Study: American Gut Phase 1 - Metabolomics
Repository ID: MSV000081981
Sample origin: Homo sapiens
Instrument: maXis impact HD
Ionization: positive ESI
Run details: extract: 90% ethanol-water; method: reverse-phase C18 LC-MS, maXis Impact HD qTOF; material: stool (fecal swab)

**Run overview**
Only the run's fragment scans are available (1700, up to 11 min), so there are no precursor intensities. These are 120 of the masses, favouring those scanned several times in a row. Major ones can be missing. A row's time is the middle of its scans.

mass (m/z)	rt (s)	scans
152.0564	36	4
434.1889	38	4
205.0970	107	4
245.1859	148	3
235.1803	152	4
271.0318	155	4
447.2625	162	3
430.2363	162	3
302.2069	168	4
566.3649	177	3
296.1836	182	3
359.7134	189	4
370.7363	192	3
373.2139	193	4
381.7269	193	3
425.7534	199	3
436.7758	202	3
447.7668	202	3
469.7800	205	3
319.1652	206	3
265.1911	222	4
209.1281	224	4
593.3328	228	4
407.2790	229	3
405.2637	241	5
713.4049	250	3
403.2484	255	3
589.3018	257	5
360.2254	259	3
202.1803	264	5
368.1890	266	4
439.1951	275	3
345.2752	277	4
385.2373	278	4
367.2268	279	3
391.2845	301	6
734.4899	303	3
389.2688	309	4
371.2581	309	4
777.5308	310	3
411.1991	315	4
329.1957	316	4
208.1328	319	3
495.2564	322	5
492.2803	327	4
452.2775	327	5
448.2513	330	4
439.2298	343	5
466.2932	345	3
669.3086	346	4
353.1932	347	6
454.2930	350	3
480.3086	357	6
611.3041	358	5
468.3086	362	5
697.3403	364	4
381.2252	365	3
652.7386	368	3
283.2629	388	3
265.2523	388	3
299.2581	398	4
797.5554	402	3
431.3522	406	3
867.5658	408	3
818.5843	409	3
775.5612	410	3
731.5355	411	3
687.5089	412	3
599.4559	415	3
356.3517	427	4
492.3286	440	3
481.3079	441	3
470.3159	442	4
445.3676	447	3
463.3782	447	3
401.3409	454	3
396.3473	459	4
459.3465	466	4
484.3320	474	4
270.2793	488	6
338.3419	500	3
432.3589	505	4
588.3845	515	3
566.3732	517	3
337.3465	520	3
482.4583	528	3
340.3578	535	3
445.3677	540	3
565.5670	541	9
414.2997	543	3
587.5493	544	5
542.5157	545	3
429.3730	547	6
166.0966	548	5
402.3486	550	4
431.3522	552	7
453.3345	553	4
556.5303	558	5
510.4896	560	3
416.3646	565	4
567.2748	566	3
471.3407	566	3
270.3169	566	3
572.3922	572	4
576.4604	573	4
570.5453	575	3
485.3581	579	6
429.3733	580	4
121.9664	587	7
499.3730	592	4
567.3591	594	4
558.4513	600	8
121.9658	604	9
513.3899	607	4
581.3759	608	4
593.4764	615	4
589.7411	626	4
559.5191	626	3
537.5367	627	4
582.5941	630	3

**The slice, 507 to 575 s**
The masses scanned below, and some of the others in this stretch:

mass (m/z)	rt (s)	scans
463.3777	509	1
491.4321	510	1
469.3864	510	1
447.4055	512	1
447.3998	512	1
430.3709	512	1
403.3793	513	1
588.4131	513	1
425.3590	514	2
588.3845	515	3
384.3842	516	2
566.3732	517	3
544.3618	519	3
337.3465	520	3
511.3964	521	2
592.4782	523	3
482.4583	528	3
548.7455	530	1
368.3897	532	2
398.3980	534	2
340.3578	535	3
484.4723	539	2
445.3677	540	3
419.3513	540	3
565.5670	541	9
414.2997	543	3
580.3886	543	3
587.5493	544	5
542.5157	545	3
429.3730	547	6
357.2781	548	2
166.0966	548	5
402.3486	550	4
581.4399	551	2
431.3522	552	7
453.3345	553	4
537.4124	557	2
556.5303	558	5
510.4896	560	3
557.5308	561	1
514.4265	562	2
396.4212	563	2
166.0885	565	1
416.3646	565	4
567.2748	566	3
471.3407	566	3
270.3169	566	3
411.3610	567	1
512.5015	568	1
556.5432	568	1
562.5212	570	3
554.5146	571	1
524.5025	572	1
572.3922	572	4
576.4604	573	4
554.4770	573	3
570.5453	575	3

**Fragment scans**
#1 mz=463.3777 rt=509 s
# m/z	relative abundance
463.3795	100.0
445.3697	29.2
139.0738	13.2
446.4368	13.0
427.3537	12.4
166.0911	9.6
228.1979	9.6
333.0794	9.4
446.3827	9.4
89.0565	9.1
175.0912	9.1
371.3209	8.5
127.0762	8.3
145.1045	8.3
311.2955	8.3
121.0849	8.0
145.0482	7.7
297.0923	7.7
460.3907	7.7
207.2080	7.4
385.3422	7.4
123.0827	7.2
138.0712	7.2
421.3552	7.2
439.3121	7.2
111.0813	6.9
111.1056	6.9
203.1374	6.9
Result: Ion formula probably C29H51O4+.

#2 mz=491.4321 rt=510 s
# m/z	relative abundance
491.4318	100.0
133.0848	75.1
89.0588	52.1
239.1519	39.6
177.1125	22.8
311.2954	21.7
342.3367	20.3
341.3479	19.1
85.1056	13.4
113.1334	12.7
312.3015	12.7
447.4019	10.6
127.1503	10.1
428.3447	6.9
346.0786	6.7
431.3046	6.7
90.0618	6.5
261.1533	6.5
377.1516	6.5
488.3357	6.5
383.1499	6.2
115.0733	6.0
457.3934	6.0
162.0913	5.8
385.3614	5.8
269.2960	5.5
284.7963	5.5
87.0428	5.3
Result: Ion formula C28H59O6+; adduct and structure open. This scan alone may not settle the call. (p = 0.93).
Chance of each structure for C28H58O6 [M+H]+:
2-[2-[2-[2-(2-octadecoxyethoxy)ethoxy]ethoxy]ethoxy]ethanol, CCCCCCCCCCCCCCCCCCOCCOCCOCCOCCOCCO: 0.31
CCCCCCCCCCOCCOCCOCCOCCOCCOCCCCCCCC: 0.10
CCCCCCCCCCCCOCCOCCOCCOCCOCCOCCCCCC: 0.05
CCCCCCCCCCCCCOCCOCCOCCOCCOCCOCCCCC: 0.04
CCCCCCCCCC(CCCCCCC)COCCOCCOCCOCCOCCO: 0.03
something else: 0.47
Peak assignments:
447.4019 C26H55O5+ (loss of C2H4O)
491.4318 precursor

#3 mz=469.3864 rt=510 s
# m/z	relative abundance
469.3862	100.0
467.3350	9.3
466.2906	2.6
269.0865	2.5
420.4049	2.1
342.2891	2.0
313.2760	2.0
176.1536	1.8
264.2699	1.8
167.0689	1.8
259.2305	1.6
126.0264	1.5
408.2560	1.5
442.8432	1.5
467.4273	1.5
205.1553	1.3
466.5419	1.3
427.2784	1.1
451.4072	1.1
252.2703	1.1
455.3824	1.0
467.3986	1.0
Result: Ion formula probably C26H54NaO5+. This ion alone may not settle the call.

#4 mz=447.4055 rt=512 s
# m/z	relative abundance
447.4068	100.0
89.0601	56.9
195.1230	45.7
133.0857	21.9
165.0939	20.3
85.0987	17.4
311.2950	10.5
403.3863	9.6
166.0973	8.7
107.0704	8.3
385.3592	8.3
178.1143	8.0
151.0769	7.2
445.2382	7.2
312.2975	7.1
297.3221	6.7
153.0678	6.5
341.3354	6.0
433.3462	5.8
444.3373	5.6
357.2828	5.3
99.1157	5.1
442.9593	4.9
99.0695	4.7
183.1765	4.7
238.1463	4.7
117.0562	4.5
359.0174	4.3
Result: By mass alone: 133.0857 C6H13O3+, 107.0704 C4H11O3+, 89.0601 C4H9O2+. Possible markers: 133.0857 (polyethylene glycol unit), 89.0601 (polyethylene glycol unit).

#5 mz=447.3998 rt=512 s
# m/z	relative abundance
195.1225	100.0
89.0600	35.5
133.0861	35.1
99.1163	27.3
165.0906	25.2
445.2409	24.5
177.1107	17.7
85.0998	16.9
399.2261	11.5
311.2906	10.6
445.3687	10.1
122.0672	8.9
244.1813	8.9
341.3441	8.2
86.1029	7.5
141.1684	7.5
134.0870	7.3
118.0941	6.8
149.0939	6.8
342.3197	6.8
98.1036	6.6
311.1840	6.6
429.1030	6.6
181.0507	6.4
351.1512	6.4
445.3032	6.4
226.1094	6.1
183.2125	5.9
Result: By mass alone: 133.0861 C6H13O3+, 99.1163 C7H15+, 89.0600 C4H9O2+. Possible markers: 133.0861 (polyethylene glycol unit), 89.0600 (polyethylene glycol unit).

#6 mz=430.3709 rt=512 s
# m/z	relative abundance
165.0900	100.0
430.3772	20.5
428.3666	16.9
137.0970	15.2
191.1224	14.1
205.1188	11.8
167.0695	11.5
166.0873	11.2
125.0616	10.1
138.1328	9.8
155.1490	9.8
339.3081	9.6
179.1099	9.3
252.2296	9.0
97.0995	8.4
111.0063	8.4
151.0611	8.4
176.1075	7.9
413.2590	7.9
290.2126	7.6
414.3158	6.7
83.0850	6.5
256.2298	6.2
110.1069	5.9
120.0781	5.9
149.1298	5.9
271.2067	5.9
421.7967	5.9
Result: By mass alone: 151.0611 C6H7N4O+, 83.0850 C6H11+.

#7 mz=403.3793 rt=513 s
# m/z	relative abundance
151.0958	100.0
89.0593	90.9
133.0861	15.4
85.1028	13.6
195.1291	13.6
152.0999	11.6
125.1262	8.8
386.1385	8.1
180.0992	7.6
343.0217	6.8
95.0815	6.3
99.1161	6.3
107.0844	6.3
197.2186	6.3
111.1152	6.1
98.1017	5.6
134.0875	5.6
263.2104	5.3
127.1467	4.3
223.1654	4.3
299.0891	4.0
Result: C24H51O4+; most likely C24H50O4 as [M+H]+. No structure assigned. This scan alone may not settle the call. (p = 0.87).
Chance of each structure for C24H50O4 [M+H]+:
2-[2-(2-octadecoxyethoxy)ethoxy]ethanol, CCCCCCCCCCCCCCCCCCOCCOCCOCCO: 0.31
something else: 0.69
Peak assignments:
99.1161 C7H15+
107.0844 C8H11+
151.0958 C6H15O4+

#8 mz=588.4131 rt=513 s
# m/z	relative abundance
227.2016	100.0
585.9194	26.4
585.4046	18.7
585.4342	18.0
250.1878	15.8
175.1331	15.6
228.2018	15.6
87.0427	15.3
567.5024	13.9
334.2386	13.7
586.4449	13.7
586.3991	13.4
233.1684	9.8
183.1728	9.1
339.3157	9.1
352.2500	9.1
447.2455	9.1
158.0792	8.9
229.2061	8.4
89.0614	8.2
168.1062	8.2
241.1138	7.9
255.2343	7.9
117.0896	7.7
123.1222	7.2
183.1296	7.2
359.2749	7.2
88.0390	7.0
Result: Ion formula probably C31H58NO9+. This scan alone may not settle the call.

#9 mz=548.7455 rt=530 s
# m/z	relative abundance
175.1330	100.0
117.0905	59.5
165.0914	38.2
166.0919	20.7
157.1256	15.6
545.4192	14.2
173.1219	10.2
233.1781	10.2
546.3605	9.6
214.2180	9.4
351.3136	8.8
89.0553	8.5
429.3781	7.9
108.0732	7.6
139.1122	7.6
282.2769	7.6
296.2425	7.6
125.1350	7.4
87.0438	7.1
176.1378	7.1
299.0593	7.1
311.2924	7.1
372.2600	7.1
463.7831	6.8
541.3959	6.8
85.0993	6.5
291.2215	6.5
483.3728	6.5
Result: By mass alone: 165.0914 C10H13O2+, 139.1122 C9H15O+, 87.0438 C4H7O2+.

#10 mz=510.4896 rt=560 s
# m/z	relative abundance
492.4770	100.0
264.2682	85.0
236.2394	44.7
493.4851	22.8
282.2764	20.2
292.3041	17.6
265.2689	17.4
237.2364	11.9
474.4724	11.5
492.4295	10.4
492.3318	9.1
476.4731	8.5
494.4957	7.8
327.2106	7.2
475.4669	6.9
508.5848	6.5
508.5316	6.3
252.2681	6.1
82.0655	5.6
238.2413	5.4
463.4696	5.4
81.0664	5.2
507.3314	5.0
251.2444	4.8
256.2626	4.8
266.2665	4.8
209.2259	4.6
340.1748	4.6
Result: C32H64NO3+; most likely C32H63NO3 as [M+H]+. No structure assigned. (p = 0.76). Likely class: Sphingolipids. This scan alone may not settle the call.
Peak assignments:
82.0655 C5H8N+
209.2259 C15H29+
252.2681 C17H34N+
256.2626 C16H34NO+
264.2682 C18H34N+
492.4770 C32H62NO2+ (loss of H2O)

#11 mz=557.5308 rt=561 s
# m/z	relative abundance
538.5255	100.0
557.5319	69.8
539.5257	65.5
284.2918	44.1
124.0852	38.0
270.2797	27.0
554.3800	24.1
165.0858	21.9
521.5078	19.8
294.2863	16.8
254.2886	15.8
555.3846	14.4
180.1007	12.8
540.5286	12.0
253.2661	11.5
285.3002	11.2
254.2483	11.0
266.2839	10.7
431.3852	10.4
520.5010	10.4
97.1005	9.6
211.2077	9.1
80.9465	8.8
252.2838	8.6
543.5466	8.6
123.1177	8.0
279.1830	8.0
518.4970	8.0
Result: Ion formula probably C34H70NO4+. What was isolated is the M+1 isotope of that ion.

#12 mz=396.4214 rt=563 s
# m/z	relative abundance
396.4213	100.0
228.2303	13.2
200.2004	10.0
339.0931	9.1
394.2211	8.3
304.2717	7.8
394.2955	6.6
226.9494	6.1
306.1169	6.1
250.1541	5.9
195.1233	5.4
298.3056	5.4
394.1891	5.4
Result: Ion formula probably C26H54NO+. This scan alone may not settle the call.

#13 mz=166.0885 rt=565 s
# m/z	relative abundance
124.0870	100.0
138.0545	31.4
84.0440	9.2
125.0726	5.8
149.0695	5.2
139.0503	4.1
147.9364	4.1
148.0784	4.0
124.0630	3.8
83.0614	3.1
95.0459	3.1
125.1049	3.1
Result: Unknown.

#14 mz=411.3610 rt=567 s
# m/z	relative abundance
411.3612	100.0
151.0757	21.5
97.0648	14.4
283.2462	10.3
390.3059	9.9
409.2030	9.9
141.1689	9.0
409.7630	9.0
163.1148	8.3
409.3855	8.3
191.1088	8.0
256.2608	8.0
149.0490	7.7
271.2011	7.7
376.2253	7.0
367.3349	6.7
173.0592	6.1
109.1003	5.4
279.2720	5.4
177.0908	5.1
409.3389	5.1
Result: Ion formula probably C29H47O+. This scan alone may not settle the call.

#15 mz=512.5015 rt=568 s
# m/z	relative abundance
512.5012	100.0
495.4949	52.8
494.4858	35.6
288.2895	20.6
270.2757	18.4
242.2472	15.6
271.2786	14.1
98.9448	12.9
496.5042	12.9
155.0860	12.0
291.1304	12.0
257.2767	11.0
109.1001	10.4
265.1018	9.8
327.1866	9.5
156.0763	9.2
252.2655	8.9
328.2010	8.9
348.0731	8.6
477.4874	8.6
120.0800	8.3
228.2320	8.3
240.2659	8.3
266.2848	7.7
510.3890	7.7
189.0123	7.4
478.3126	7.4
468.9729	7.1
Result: Ion formula C32H66NO3+; adduct and structure open. This scan alone may not settle the call.

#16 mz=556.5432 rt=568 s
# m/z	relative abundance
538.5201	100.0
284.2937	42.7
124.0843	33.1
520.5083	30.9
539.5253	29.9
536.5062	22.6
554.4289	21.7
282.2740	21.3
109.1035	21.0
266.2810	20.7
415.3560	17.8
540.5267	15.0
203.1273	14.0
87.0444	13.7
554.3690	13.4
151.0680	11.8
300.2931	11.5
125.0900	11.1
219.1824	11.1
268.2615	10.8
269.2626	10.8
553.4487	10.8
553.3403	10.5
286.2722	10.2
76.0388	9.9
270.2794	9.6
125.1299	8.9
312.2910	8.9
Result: By mass alone: 87.0444 C4H7O2+, 76.0388 C2H6NO2+.

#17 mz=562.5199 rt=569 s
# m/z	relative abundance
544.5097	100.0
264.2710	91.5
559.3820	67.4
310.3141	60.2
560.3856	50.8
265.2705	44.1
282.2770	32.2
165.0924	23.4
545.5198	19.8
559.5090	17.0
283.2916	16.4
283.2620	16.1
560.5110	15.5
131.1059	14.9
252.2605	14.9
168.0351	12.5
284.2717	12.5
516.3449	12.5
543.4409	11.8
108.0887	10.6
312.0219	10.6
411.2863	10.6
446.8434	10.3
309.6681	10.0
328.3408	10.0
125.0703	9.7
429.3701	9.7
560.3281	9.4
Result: C36H68NO3+; most likely C36H67NO3 as [M+H]+. No structure assigned.

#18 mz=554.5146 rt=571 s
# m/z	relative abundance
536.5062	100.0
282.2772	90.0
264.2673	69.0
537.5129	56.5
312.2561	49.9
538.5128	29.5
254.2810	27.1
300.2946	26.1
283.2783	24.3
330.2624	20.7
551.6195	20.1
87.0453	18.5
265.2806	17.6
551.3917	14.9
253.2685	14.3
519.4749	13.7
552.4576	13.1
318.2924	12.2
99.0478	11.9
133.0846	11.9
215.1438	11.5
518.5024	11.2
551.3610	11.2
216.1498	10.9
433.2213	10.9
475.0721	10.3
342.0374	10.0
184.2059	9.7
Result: Ion formula C34H68NO4+; adduct and structure open.

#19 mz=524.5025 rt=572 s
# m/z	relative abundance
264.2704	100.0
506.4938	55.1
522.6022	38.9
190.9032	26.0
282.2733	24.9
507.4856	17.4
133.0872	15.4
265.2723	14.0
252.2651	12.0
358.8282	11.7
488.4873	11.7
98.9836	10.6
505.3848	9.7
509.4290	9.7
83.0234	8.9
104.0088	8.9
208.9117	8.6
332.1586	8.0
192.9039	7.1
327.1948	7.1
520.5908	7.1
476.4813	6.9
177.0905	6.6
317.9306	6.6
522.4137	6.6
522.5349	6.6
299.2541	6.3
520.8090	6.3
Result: Ion formula C33H66NO3+; adduct and structure open.

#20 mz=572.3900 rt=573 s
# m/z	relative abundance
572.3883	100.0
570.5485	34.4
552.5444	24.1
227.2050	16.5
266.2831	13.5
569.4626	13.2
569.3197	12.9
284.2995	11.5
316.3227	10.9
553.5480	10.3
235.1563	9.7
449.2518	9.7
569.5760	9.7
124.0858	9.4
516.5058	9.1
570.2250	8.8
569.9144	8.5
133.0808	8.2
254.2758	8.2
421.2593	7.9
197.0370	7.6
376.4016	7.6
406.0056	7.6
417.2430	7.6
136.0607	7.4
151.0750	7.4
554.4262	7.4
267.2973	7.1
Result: No annotation.

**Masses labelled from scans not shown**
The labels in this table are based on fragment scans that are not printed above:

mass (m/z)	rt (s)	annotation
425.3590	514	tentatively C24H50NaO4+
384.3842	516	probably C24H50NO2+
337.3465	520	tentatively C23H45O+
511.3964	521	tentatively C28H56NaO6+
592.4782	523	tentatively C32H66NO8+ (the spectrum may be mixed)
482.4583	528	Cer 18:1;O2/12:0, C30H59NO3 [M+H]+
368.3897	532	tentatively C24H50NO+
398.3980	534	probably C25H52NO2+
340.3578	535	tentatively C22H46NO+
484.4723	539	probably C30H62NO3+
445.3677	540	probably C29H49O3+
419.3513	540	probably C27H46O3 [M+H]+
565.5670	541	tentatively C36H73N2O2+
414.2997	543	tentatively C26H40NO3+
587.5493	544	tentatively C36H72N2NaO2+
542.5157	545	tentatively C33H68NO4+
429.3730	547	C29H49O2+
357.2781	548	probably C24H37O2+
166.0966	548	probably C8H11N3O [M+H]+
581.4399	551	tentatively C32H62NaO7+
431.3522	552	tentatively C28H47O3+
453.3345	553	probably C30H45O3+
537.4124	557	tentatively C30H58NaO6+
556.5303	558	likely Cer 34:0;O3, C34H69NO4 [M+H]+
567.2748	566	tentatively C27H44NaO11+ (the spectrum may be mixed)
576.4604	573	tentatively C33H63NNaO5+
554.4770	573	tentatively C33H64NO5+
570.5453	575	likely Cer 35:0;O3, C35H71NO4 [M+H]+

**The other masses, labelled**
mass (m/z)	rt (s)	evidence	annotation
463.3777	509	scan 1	tentatively C29H51O4+
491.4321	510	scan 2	probably C28H59O6+
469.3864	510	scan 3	tentatively C26H54NaO5+
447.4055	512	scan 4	unknown
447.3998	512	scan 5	unknown
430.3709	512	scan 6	unknown
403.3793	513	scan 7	probably C24H50O4 [M+H]+
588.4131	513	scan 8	tentatively C31H58NO9+
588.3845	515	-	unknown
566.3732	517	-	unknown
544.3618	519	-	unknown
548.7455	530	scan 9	unknown
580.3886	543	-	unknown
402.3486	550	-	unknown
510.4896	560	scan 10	probably C32H63NO3 [M+H]+
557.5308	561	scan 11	perhaps an isotope peak of C34H70NO4+
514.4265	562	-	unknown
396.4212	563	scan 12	tentatively C26H54NO+
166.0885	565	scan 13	unknown
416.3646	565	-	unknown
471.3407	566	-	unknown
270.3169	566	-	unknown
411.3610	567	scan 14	tentatively C29H47O+
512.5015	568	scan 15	probably C32H66NO3+
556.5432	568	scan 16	unknown
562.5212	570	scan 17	probably C36H67NO3 [M+H]+
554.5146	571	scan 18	probably C34H68NO4+
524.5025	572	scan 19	probably C33H66NO3+
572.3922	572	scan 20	unknown